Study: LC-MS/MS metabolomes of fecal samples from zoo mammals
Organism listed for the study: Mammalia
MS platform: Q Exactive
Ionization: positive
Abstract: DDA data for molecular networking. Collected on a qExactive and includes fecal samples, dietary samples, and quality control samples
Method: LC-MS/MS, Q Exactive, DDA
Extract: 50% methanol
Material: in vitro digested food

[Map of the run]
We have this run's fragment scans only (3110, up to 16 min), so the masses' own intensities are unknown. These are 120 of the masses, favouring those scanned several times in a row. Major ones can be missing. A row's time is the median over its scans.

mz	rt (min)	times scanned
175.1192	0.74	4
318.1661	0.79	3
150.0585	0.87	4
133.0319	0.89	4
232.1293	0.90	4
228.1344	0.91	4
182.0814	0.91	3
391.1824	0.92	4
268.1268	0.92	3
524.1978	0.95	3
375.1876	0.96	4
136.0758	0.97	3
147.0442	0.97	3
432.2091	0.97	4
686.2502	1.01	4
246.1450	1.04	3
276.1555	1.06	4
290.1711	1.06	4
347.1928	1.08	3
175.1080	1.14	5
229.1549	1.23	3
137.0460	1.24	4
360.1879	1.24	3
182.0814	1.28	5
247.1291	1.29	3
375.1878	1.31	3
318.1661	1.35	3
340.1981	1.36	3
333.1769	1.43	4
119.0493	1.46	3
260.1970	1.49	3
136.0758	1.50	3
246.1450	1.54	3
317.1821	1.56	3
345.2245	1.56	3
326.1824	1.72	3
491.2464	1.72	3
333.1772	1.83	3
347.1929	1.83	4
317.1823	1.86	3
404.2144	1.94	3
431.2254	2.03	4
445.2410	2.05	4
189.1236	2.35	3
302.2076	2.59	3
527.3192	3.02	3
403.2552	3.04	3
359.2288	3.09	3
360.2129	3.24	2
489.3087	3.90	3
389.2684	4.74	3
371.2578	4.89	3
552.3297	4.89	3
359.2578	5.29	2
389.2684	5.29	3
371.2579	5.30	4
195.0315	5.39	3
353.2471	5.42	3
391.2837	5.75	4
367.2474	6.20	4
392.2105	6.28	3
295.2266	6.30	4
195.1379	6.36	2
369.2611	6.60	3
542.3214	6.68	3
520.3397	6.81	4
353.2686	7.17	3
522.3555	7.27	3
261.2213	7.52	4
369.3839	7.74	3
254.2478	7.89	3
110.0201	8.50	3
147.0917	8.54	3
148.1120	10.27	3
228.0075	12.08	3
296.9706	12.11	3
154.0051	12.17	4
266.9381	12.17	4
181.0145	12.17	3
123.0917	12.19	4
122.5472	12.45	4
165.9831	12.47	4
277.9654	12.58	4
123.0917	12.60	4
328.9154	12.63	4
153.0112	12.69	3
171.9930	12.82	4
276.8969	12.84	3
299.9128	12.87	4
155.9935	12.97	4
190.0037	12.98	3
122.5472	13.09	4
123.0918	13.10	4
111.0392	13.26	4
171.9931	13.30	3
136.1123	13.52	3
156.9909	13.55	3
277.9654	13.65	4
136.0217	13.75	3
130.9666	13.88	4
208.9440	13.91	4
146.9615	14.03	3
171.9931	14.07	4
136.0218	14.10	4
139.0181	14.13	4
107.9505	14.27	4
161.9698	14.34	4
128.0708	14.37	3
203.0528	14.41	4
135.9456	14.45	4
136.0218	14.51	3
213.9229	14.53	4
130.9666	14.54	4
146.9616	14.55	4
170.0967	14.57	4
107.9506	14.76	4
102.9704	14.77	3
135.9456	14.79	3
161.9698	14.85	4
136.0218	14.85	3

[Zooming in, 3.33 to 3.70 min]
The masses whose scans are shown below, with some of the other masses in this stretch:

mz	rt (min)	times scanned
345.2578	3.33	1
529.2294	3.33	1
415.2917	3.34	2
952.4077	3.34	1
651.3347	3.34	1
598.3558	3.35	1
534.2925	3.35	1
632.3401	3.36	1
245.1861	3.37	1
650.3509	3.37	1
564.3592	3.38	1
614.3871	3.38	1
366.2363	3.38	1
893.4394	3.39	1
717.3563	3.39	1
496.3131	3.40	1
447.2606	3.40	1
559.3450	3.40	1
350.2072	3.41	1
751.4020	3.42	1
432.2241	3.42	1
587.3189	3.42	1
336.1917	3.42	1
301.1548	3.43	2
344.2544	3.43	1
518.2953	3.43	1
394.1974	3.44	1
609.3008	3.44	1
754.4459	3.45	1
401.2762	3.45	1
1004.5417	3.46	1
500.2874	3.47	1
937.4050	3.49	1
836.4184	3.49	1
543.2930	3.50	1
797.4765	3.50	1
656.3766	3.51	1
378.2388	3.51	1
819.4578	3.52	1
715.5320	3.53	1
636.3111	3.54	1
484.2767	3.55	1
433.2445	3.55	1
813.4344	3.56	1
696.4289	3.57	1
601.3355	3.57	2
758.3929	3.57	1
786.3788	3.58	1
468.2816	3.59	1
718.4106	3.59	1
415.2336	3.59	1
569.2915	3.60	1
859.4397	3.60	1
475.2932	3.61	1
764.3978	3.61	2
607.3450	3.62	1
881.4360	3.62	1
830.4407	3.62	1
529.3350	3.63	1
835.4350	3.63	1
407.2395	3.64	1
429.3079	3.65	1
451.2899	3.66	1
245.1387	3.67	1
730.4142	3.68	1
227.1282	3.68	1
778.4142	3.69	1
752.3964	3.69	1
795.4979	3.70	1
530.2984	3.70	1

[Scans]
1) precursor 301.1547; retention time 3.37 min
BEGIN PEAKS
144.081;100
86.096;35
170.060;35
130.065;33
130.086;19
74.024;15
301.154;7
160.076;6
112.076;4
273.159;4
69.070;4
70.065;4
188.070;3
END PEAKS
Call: The ion is C17H21N2O3+. (p = 0.99).
Annotated peaks:
74.024 = C2H4NO2+
86.096 = C5H12N+
112.076 = C6H10NO+
130.065 = C9H8N+
130.086 = C6H12NO2+
144.081 = C10H10N+
160.076 = C10H10NO+
170.060 = C11H8NO+
273.159 = C16H21N2O2+ (CO lost)
301.154 = precursor

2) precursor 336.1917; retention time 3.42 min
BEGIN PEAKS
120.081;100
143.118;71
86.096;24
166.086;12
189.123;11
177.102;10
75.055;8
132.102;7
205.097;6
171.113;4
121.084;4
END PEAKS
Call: Tentatively Gly-Leu-Phe, CC(C)CC(NC(=O)CN)C(=O)NC(Cc1ccccc1)C(=O)O or a related isomer (C17H25N3O4, [M+H]+). (p = 0.52).
Candidates for C17H25N3O4 [M+H]+, with the chance of each:
Gly-Leu-Phe, CC(C)CC(NC(=O)CN)C(=O)NC(Cc1ccccc1)C(=O)O, p=0.29
Gly-Phe-Leu, CC(C)CC(NC(=O)C(Cc1ccccc1)NC(=O)CN)C(=O)O, p=0.05
Gly-Phe-Ile, CCC(C)C(NC(=O)C(Cc1ccccc1)NC(=O)CN)C(=O)O, p=0.05
Gly-Ile-Phe, CCC(C)C(NC(=O)CN)C(=O)NC(Cc1ccccc1)C(=O)O, p=0.05
other, p=0.56
Annotated peaks:
75.055 = C2H7N2O+
86.096 = C5H12N+
120.081 = C8H10N+
132.102 = C6H14NO2+
143.118 = C7H15N2O+
166.086 = C9H12NO2+
177.102 = C10H13N2O+
189.123 = C8H17N2O3+
205.097 = C11H13N2O2+

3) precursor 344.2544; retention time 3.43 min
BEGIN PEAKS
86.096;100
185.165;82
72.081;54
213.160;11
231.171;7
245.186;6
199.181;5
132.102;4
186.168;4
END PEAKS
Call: Ion C17H34N3O4+, likely [M+H]+ of C17H33N3O4; structure open. (p = 0.99). Class: Polypeptides.
Candidates for C17H33N3O4 [M+H]+, with the chance of each:
Val-Ile-Ile, CCC(C)C(NC(=O)C(NC(=O)C(N)C(C)C)C(C)CC)C(=O)O, p=0.06
Val-Ile-Leu, CCC(C)C(NC(=O)C(N)C(C)C)C(=O)NC(CC(C)C)C(=O)O, p=0.04
Val-Leu-Ile, CCC(C)C(NC(=O)C(CC(C)C)NC(=O)C(N)C(C)C)C(=O)O, p=0.03
other, p=0.87
Annotated peaks:
72.081 = C4H10N+
86.096 = C5H12N+
132.102 = C6H14NO2+
185.165 = C10H21N2O+
199.181 = C11H23N2O+
213.160 = C11H21N2O2+
231.171 = C11H23N2O3+
245.186 = C12H25N2O3+ (C5H9NO lost)

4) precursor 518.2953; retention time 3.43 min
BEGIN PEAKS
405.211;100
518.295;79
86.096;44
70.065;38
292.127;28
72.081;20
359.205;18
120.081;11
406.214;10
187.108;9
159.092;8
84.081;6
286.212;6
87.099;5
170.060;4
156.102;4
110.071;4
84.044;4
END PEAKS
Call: Ion formula probably C24H41N5NaO6+. (p = 0.56).
Annotated peaks:
70.065 = C4H8N+
72.081 = C4H10N+
84.081 = C5H10N+
86.096 = C5H12N+
120.081 = C8H10N+
159.092 = C10H11N2+
170.060 = C11H8NO+
187.108 = C8H15N2O3+
286.212 = C14H28N3O3+
292.127 = C12H19N3NaO4+
359.205 = C17H28N4NaO3+
405.211 = C18H30N4NaO5+
518.295 = precursor

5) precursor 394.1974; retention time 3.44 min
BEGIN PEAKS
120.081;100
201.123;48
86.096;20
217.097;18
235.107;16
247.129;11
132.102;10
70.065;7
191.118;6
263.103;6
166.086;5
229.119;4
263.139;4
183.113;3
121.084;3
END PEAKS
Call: Ion C19H28N3O6+, likely [M+H]+ of C19H27N3O6; structure open. (p = 1.00). Class: Polypeptides.
Candidates for C19H27N3O6 [M+H]+, with the chance of each:
Phe-Asp-Ile, CCC(C)C(NC(=O)C(CC(=O)O)NC(=O)C(N)Cc1ccccc1)C(=O)O, p=0.19
Phe-Asp-Leu, CC(C)CC(NC(=O)C(CC(=O)O)NC(=O)C(N)Cc1ccccc1)C(=O)O, p=0.13
other, p=0.68
Annotated peaks:
70.065 = C4H8N+
86.096 = C5H12N+
120.081 = C8H10N+
132.102 = C6H14NO2+
166.086 = C9H12NO2+
191.118 = C11H15N2O+
201.123 = C9H17N2O3+
217.097 = C12H13N2O2+
229.119 = C10H17N2O4+
235.107 = C12H15N2O3+
247.129 = C10H19N2O5+
263.103 = C13H15N2O4+

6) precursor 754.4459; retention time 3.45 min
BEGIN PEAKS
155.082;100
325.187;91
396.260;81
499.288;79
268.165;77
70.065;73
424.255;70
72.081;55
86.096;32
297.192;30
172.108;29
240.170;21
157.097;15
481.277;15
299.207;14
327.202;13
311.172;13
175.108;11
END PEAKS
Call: Small ions: 172.108 C7H14N3O2+, 157.097 C7H13N2O2+, 155.082 C7H11N2O2+, 86.096 C5H12N+, 72.081 C4H10N+, 70.065 C4H8N+.

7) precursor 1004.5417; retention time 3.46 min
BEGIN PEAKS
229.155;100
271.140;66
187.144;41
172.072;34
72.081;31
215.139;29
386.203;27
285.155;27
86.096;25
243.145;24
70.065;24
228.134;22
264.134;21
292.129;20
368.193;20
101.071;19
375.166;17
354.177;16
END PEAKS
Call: Ion formula probably C46H74N11O14+. (p = 0.82). Class: Polypeptides.
Annotated peaks:
70.065 = C4H8N+
72.081 = C4H10N+
86.096 = C5H12N+
101.071 = C4H9N2O+
172.072 = C6H10N3O3+
187.144 = C9H19N2O2+
215.139 = C10H19N2O3+
228.134 = C10H18N3O3+
229.155 = C11H21N2O3+
243.145 = C10H19N4O3+
264.134 = C13H18N3O3+
271.140 = C11H19N4O4+
292.129 = C14H18N3O4+

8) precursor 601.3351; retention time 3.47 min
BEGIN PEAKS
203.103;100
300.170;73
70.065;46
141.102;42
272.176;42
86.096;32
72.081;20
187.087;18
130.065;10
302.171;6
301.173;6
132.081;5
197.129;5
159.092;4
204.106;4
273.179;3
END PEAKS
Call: The ion is C30H45N6O7+. (p = 1.00).
Annotated peaks:
70.065 = C4H8N+
72.081 = C4H10N+
86.096 = C5H12N+
130.065 = C9H8N+
132.081 = C9H10N+
141.102 = C7H13N2O+
159.092 = C10H11N2+
187.087 = C11H11N2O+
197.129 = C10H17N2O2+
203.103 = C8H15N2O4+
272.176 = C16H22N3O+
300.170 = C17H22N3O2+
302.171 = C13H24N3O5+

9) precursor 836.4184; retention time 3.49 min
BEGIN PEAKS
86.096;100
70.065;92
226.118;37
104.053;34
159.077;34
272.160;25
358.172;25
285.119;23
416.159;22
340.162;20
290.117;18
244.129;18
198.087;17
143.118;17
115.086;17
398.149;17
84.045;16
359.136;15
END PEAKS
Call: Small ions: 159.077 C6H11N2O3+, 143.118 C7H15N2O+, 115.086 C5H11N2O+, 86.096 C5H12N+, 84.045 C4H6NO+, 70.065 C4H8N+.

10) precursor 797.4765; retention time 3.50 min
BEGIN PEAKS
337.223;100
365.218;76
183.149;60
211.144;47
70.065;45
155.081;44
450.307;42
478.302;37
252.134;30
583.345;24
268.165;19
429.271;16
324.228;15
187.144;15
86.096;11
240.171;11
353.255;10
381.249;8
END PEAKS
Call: Small ions: 155.081 C7H11N2O2+, 86.096 C5H12N+, 70.065 C4H8N+.

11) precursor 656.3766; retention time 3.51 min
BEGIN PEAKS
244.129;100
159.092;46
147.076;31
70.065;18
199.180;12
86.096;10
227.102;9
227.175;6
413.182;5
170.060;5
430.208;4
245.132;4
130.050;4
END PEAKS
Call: Tentatively CCC(C)C(N)C(=O)NC(CC(C)C)C(=O)NC(Cc1c[nH]c2ccccc12)C(=O)N1CCCC1C(=O)NC(CCC(N)=O)C(=O)O or a related isomer (C33H49N7O7, [M+H]+). (p = 0.52). Class: Polypeptides.
Candidates for C33H49N7O7 [M+H]+, with the chance of each:
CCC(C)C(N)C(=O)NC(CC(C)C)C(=O)NC(Cc1c[nH]c2ccccc12)C(=O)N1CCCC1C(=O)NC(CCC(N)=O)C(=O)O, p=0.20
CCC(C)C(N)C(=O)NC(C(=O)NC(Cc1c[nH]c2ccccc12)C(=O)N1CCCC1C(=O)NC(CCC(N)=O)C(=O)O)C(C)CC (in silico), p=0.03
other, p=0.77
Annotated peaks:
70.065 = C4H8N+
86.096 = C5H12N+
147.076 = C5H11N2O3+
159.092 = C10H11N2+
170.060 = C11H8NO+
199.180 = C11H23N2O+
227.102 = C10H15N2O4+
227.175 = C12H23N2O2+
244.129 = C10H18N3O4+
413.182 = C21H25N4O5+
430.208 = C21H28N5O5+

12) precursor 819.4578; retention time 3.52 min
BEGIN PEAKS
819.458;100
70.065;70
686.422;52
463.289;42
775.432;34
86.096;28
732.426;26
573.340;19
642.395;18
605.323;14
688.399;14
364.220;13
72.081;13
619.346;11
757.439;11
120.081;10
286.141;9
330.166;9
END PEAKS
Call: Small ions: 120.081 C8H10N+, 86.096 C5H12N+, 72.081 C4H10N+, 70.065 C4H8N+.

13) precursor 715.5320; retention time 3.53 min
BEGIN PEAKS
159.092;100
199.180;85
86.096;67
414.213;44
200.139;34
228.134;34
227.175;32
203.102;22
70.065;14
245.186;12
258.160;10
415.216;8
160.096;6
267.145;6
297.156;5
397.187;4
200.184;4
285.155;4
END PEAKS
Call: Ion formula probably C36H71N6O8+. (p = 0.52).
Annotated peaks:
70.065 = C4H8N+
86.096 = C5H12N+
159.092 = C10H11N2+
199.180 = C11H23N2O+
200.139 = C9H18N3O2+
203.102 = C8H15N2O4+
227.175 = C12H23N2O2+
228.134 = C10H18N3O3+
245.186 = C12H25N2O3+
258.160 = C15H20N3O+
267.145 = C12H19N4O3+
297.156 = C13H21N4O4+
414.213 = C20H32NO8+

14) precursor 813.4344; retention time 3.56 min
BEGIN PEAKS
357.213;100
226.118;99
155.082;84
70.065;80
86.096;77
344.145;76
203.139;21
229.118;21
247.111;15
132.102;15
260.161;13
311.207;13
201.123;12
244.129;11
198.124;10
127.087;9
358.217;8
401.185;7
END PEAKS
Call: Ion formula probably C36H61N8O13+. (p = 0.59).
Annotated peaks:
70.065 = C4H8N+
86.096 = C5H12N+
127.087 = C6H11N2O+
132.102 = C6H14NO2+
155.082 = C7H11N2O2+
198.124 = C9H16N3O2+
201.123 = C9H17N2O3+
203.139 = C9H19N2O3+
226.118 = C10H16N3O3+
229.118 = C10H17N2O4+
244.129 = C10H18N3O4+
260.161 = C11H22N3O4+
344.145 = C14H22N3O7+
401.185 = C25H25N2O3+

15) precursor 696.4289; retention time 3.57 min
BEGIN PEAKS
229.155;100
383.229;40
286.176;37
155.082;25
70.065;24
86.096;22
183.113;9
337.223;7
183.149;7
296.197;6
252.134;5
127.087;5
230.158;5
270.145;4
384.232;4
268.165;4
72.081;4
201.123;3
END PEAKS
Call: Ion formula probably C33H58N7O9+. This ion alone may not settle the call. (p = 0.71).
Annotated peaks:
70.065 = C4H8N+
86.096 = C5H12N+
127.087 = C6H11N2O+
155.082 = C7H11N2O2+
183.113 = C9H15N2O2+
183.149 = C10H19N2O+
229.155 = C11H21N2O3+
252.134 = C12H18N3O3+
270.145 = C12H20N3O4+
286.176 = C13H24N3O4+
296.197 = C15H26N3O3+

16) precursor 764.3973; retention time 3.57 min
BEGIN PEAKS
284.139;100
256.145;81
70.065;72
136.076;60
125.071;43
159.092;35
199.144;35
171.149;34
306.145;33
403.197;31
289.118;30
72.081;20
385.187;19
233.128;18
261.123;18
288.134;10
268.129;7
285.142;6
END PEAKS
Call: [M+H]+ of C39H53N7O9; probably CC(C)C(N)C(=O)NC(C(=O)NC(Cc1ccc(O)cc1)C(=O)N1CCCC1C(=O)NC(Cc1c[nH]c2ccccc12)C(=O)NC(C(=O)O)C(C)O)C(C)C or a near isomer. (p = 0.77). Class: Polypeptides.
Annotated peaks:
70.065 = C4H8N+
72.081 = C4H10N+
125.071 = C6H9N2O+
136.076 = C8H10NO+
159.092 = C10H11N2+
171.149 = C9H19N2O+
199.144 = C10H19N2O2+
233.128 = C13H17N2O2+
256.145 = C15H18N3O+
261.123 = C14H17N2O3+
268.129 = C12H18N3O4+
284.139 = C16H18N3O2+
288.134 = C15H18N3O3+
289.118 = C15H17N2O4+
306.145 = C15H20N3O4+

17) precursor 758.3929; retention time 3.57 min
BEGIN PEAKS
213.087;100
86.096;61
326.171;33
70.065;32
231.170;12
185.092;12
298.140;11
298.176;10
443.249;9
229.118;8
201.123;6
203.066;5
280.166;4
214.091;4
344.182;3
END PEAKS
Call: Ion C33H56N7O13+, likely [M+H]+ of C33H55N7O13; structure open. (p = 0.77).
Annotated peaks:
70.065 = C4H8N+
86.096 = C5H12N+
185.092 = C8H13N2O3+
201.123 = C9H17N2O3+
203.066 = C7H11N2O5+
213.087 = C9H13N2O4+
229.118 = C10H17N2O4+
231.170 = C11H23N2O3+
280.166 = C14H22N3O3+
298.140 = C13H20N3O5+
298.176 = C14H24N3O4+
326.171 = C15H24N3O5+

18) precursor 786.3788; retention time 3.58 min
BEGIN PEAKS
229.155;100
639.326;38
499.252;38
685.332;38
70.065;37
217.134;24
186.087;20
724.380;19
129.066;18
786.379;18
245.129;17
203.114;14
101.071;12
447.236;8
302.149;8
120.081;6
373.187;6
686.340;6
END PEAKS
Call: Comes out with scan 16, and together they fit one molecule, C39H53N7O9, as [M+H]+ there and [M+Na]+ here. [M+Na]+ of C39H53N7O9; probably CC(C)C(N)C(=O)NC(C(=O)NC(Cc1ccc(O)cc1)C(=O)N1CCCC1C(=O)NC(Cc1c[nH]c2ccccc12)C(=O)NC(C(=O)O)C(C)O)C(C)C or a near isomer. This ion alone may not settle the call. (p = 0.73).
Annotated peaks:
70.065 = C4H8N+
101.071 = C4H9N2O+
120.081 = C8H10N+
129.066 = C5H9N2O2+
186.087 = C7H12N3O3+
203.114 = C7H15N4O3+
217.134 = C13H17N2O+
229.155 = C11H21N2O3+
245.129 = C14H17N2O2+
302.149 = C16H20N3O3+
724.380 = C38H51N7NaO6+ (CH2O3 lost)
786.379 = precursor

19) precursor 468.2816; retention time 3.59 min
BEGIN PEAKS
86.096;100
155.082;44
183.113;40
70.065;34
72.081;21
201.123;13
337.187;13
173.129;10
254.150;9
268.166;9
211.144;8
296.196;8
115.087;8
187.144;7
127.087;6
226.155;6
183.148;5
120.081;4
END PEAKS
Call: Ion formula probably C22H38N5O6+. (p = 0.86).
Annotated peaks:
70.065 = C4H8N+
72.081 = C4H10N+
86.096 = C5H12N+
115.087 = C5H11N2O+
127.087 = C6H11N2O+
155.082 = C7H11N2O2+
173.129 = C8H17N2O2+
183.113 = C9H15N2O2+
187.144 = C9H19N2O2+
201.123 = C9H17N2O3+
211.144 = C11H19N2O2+
226.155 = C11H20N3O2+
254.150 = C12H20N3O3+
268.166 = C13H22N3O3+
296.196 = C15H26N3O3+
337.187 = C16H25N4O4+

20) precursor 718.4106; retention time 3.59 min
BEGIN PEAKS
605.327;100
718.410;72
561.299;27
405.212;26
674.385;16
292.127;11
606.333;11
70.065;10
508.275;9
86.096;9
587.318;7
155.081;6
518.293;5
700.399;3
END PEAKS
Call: Ion formula probably C33H57N7NaO9+. (p = 0.80).
Annotated peaks:
70.065 = C4H8N+
86.096 = C5H12N+
155.081 = C7H11N2O2+
518.293 = C21H40N7O8+
605.327 = C27H46N6NaO8+
718.410 = precursor

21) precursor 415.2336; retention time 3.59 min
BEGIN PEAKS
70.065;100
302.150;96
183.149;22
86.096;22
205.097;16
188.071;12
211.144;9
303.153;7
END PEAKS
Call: Ion C22H31N4O4+, likely [M+H]+ of C22H30N4O4; structure open. (p = 1.00). Class: Carboxylic acids and derivatives.
Candidates for C22H30N4O4 [M+H]+, with the chance of each:
CC(C)CC(N)C(=O)N1CCCC1C(=O)NC(Cc1c[nH]c2ccccc12)C(=O)O, p=0.17
CCC(C)C(N)C(=O)N1CCCC1C(=O)NC(Cc1c[nH]c2ccccc12)C(=O)O, p=0.06
other, p=0.77
Annotated peaks:
70.065 = C4H8N+
86.096 = C5H12N+
183.149 = C10H19N2O+
188.071 = C11H10NO2+
205.097 = C11H13N2O2+
211.144 = C11H19N2O2+
302.150 = C16H20N3O3+

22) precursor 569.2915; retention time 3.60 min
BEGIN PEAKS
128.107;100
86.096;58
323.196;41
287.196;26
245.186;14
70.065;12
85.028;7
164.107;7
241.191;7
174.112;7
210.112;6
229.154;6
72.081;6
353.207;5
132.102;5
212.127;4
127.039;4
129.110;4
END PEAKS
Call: Neutral losses: C12H20O10 to 245.186. Small ions: 174.112 C8H16NO3+, 164.107 C10H14NO+, 128.107 C7H14NO+, 86.096 C5H12N+, 85.028 C4H5O2+, 72.081 C4H10N+, 70.065 C4H8N+.

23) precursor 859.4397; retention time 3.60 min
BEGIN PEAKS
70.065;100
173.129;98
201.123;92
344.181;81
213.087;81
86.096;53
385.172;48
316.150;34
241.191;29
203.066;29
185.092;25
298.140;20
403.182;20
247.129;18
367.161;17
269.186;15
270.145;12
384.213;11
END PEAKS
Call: Ion C37H63N8O15+, likely [M+H]+ of C37H62N8O15; structure open. (p = 0.87).
Annotated peaks:
70.065 = C4H8N+
86.096 = C5H12N+
173.129 = C8H17N2O2+
185.092 = C8H13N2O3+
201.123 = C9H17N2O3+
203.066 = C7H11N2O5+
213.087 = C9H13N2O4+
241.191 = C13H25N2O2+
247.129 = C10H19N2O5+
269.186 = C14H25N2O3+
270.145 = C12H20N3O4+
298.140 = C13H20N3O5+
316.150 = C13H22N3O6+
344.181 = C15H26N3O6+

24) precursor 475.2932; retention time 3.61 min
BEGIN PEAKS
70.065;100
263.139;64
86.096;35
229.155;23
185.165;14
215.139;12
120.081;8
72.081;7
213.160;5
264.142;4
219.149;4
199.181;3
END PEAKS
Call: Ion C22H43N4O5S+, likely [M+H]+ of C22H42N4O5S; structure open. This scan alone may not settle the call. (p = 0.90).
Annotated peaks:
70.065 = C4H8N+
72.081 = C4H10N+
86.096 = C5H12N+
120.081 = C8H10N+
185.165 = C10H21N2O+
213.160 = C11H21N2O2+
215.139 = C10H19N2O3+
229.155 = C11H21N2O3+

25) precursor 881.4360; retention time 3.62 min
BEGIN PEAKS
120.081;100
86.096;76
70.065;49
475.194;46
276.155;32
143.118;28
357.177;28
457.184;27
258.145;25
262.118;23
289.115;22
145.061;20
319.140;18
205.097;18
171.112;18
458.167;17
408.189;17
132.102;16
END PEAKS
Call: Small ions: 171.112 C8H15N2O2+, 145.061 C5H9N2O3+, 143.118 C7H15N2O+, 132.102 C6H14NO2+, 120.081 C8H10N+, 86.096 C5H12N+, 70.065 C4H8N+.

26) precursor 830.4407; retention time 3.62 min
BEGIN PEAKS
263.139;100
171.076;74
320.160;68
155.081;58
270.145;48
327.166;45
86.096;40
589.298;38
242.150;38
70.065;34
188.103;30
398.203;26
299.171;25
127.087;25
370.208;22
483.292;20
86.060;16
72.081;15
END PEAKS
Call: Ion C39H60N9O11+, likely [M+H]+ of C39H59N9O11; structure open. (p = 0.85).
Annotated peaks:
70.065 = C4H8N+
72.081 = C4H10N+
86.060 = C4H8NO+
86.096 = C5H12N+
127.087 = C6H11N2O+
155.081 = C7H11N2O2+
171.076 = C7H11N2O3+
188.103 = C7H14N3O3+
242.150 = C11H20N3O3+
263.139 = C14H19N2O3+
270.145 = C12H20N3O4+
299.171 = C13H23N4O4+
320.160 = C16H22N3O4+
589.298 = C28H41N6O8+

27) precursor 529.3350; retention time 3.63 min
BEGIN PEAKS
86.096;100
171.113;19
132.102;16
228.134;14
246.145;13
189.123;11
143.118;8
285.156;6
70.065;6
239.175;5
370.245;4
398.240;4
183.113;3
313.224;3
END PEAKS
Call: Ion formula probably C24H45N6O7+. The call may need more than this one scan. (p = 0.70).
Annotated peaks:
70.065 = C4H8N+
86.096 = C5H12N+
132.102 = C6H14NO2+
143.118 = C7H15N2O+
171.113 = C8H15N2O2+
189.123 = C8H17N2O3+
228.134 = C10H18N3O3+
239.175 = C13H23N2O2+
246.145 = C10H20N3O4+
285.156 = C12H21N4O4+
370.245 = C17H32N5O4+

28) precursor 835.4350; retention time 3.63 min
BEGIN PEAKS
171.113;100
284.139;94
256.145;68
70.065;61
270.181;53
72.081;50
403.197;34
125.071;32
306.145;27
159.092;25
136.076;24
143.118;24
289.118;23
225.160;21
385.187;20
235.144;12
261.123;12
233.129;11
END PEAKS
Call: Ion C42H59N8O10+, likely [M+H]+ of C42H58N8O10; structure open. (p = 0.80). Class: Polypeptides.
Candidates for C42H58N8O10 [M+H]+, with the chance of each:
CC(N)C(=O)NC(C(=O)NC(C(=O)NC(Cc1ccc(O)cc1)C(=O)N1CCCC1C(=O)NC(Cc1c[nH]c2ccccc12)C(=O)NC(C(=O)O)C(C)O)C(C)C)C(C)C, p=0.45
other, p=0.55
Annotated peaks:
70.065 = C4H8N+
72.081 = C4H10N+
125.071 = C6H9N2O+
136.076 = C8H10NO+
143.118 = C7H15N2O+
159.092 = C10H11N2+
171.113 = C8H15N2O2+
225.160 = C12H21N2O2+
233.129 = C13H17N2O2+
235.144 = C13H19N2O2+
256.145 = C15H18N3O+
261.123 = C14H17N2O3+
270.181 = C13H24N3O3+
284.139 = C16H18N3O2+
289.118 = C15H17N2O4+
306.145 = C15H20N3O4+

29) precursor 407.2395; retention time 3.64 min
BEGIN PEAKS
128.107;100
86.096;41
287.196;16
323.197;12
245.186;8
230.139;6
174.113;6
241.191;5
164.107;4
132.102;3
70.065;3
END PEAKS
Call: Small ions: 174.113 C8H16NO3+, 128.107 C7H14NO+, 86.096 C5H12N+. Ranked ion formulas (unconfirmed): C18H35N2O8+ 0.19.

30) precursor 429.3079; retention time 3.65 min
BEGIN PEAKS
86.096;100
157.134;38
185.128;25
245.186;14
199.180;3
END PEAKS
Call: Ion C21H41N4O5+, likely [M+H]+ of C21H40N4O5; structure open. (p = 0.98). Class: Polypeptides.
Annotated peaks:
86.096 = C5H12N+
157.134 = C8H17N2O+
185.128 = C9H17N2O2+
245.186 = C12H25N2O3+

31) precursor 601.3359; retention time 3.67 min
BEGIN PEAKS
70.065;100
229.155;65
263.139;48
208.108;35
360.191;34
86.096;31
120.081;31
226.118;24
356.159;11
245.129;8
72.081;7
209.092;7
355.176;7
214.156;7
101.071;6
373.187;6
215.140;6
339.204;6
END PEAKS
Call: Ion C30H45N6O7+, likely [M+H]+ of C30H44N6O7; structure open. (p = 0.86). Class: Polypeptides. This scan alone may not settle the call.
Candidates for C30H44N6O7 [M+H]+, with the chance of each:
CC(C)CC(N)C(=O)NC(Cc1c[nH]c2ccccc12)C(=O)NC(C(=O)N1CCCC1C(=O)NC(CO)C(=O)O)C(C)C (in silico), p=0.12
CCC(C)C(N)C(=O)NC(Cc1c[nH]c2ccccc12)C(=O)NC(C(=O)N1CCCC1C(=O)NC(CO)C(=O)O)C(C)C (in silico), p=0.04
other, p=0.84
Annotated peaks:
70.065 = C4H8N+
72.081 = C4H10N+
86.096 = C5H12N+
101.071 = C4H9N2O+
120.081 = C8H10N+
208.108 = C10H14N3O2+
209.092 = C10H13N2O3+
214.156 = C10H20N3O2+
215.140 = C10H19N2O3+
226.118 = C10H16N3O3+
229.155 = C11H21N2O3+
245.129 = C14H17N2O2+
263.139 = C14H19N2O3+
339.204 = C16H27N4O4+
356.159 = C17H20N6O3+•
360.191 = C19H26N3O4+
373.187 = C19H25N4O4+

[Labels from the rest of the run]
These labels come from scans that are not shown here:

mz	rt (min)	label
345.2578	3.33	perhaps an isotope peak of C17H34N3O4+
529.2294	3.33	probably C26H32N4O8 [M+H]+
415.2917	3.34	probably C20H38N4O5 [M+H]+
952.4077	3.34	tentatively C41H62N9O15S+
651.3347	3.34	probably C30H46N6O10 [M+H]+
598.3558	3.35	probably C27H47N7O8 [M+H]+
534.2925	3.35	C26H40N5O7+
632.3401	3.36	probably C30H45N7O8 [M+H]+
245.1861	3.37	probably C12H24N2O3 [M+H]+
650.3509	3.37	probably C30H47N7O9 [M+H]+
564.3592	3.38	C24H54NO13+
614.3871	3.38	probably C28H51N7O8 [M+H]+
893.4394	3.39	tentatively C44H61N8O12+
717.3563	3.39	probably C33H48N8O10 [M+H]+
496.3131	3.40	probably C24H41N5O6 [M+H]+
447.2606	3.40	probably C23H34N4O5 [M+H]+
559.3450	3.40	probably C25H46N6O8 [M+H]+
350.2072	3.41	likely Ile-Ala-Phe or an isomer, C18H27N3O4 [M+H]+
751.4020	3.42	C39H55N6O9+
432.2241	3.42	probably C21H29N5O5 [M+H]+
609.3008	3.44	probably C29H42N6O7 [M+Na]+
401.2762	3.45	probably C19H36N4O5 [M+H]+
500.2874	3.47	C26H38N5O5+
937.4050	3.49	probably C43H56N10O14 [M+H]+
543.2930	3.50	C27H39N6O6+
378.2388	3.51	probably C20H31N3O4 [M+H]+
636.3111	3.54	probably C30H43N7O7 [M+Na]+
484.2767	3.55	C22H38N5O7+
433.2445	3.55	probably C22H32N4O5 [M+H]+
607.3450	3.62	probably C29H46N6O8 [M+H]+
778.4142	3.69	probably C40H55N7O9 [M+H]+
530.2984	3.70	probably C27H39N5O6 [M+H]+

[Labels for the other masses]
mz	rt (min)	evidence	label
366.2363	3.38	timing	probably [M+Na]+ of the molecule that gives 344.2544 (C17H33N3O4)
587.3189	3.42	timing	probably [M+H]+ of the molecule that gives 609.3008 (C29H42N6O7)
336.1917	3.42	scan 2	tentatively Gly-Leu-Phe or an isomer, C17H25N3O4 [M+H]+
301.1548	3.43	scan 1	C17H21N2O3+
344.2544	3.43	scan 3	probably C17H33N3O4 [M+H]+
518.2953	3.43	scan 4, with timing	probably [M+Na]+ of the molecule that gives 496.3131 (C24H41N5O6)
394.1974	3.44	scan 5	probably C19H27N3O6 [M+H]+
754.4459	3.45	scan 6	unassigned
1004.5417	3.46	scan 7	tentatively C46H74N11O14+
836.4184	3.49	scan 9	unassigned
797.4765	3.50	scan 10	unassigned
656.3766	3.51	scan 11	tentatively CCC(C)C(N)C(=O)NC(CC(C)C)C(=O)NC(Cc1c[nH]c2ccccc12)C(=O)N1CCCC1C(=O)NC(CCC(N)=O)C(=O)O or an isomer, C33H49N7O7 [M+H]+
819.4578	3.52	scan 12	unassigned
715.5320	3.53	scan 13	tentatively C36H71N6O8+
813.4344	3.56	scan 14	tentatively C36H61N8O13+
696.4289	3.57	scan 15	tentatively C33H58N7O9+
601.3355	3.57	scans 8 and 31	probably C30H44N6O7 [M+H]+
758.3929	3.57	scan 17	probably C33H55N7O13 [M+H]+
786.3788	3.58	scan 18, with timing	probably [M+Na]+ of the molecule that gives 764.3978 (C39H53N7O9)
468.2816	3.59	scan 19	tentatively C22H38N5O6+
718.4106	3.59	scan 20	tentatively C33H57N7NaO9+
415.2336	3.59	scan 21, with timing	probably [M+H-H2O]+ of the molecule that gives 433.2445 (C22H32N4O5)
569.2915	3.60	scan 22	unassigned
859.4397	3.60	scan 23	probably C37H62N8O15 [M+H]+
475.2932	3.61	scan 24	probably C22H42N4O5S [M+H]+
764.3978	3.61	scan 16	likely CC(C)C(N)C(=O)NC(C(=O)NC(Cc1ccc(O)cc1)C(=O)N1CCCC1C(=O)NC(Cc1c[nH]c2ccccc12)C(=O)NC(C(=O)O)C(C)O)C(C)C or an isomer, C39H53N7O9 [M+H]+
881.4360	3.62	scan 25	unassigned
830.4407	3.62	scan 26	probably C39H59N9O11 [M+H]+
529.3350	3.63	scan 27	tentatively C24H45N6O7+
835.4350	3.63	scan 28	probably C42H58N8O10 [M+H]+
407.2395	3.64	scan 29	unassigned
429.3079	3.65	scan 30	probably C21H40N4O5 [M+H]+
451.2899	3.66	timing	probably [M+Na]+ of the molecule that gives 429.3079 (C21H40N4O5)
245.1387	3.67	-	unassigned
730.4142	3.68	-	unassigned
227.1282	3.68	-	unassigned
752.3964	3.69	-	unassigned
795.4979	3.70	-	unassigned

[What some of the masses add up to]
- At 3.40 min, 2 masses probably come from one molecule, C24H41N5O6: 496.3131 [M+H]+ and 518.2953 [M+Na]+.
- At 3.43 min, 2 masses probably come from one molecule, C17H33N3O4: 344.2544 [M+H]+ and 366.2363 [M+Na]+.
- At 3.44 min, 2 masses probably come from one molecule, C29H42N6O7: 609.3008 [M+Na]+ and 587.3189 [M+H]+.
- At 3.55 min, 2 masses probably come from one molecule, C22H32N4O5: 433.2445 [M+H]+ and 415.2336 [M+H-H2O]+.
- At 3.61 min, 2 masses probably come from one molecule, likely CC(C)C(N)C(=O)NC(C(=O)NC(Cc1ccc(O)cc1)C(=O)N1CCCC1C(=O)NC(Cc1c[nH]c2ccccc12)C(=O)NC(C(=O)O)C(C)O)C(C)C or an isomer (C39H53N7O9): 764.3978 [M+H]+ and 786.3788 [M+Na]+.
- At 3.65 min, 2 masses probably come from one molecule, C21H40N4O5: 429.3079 [M+H]+ and 451.2899 [M+Na]+.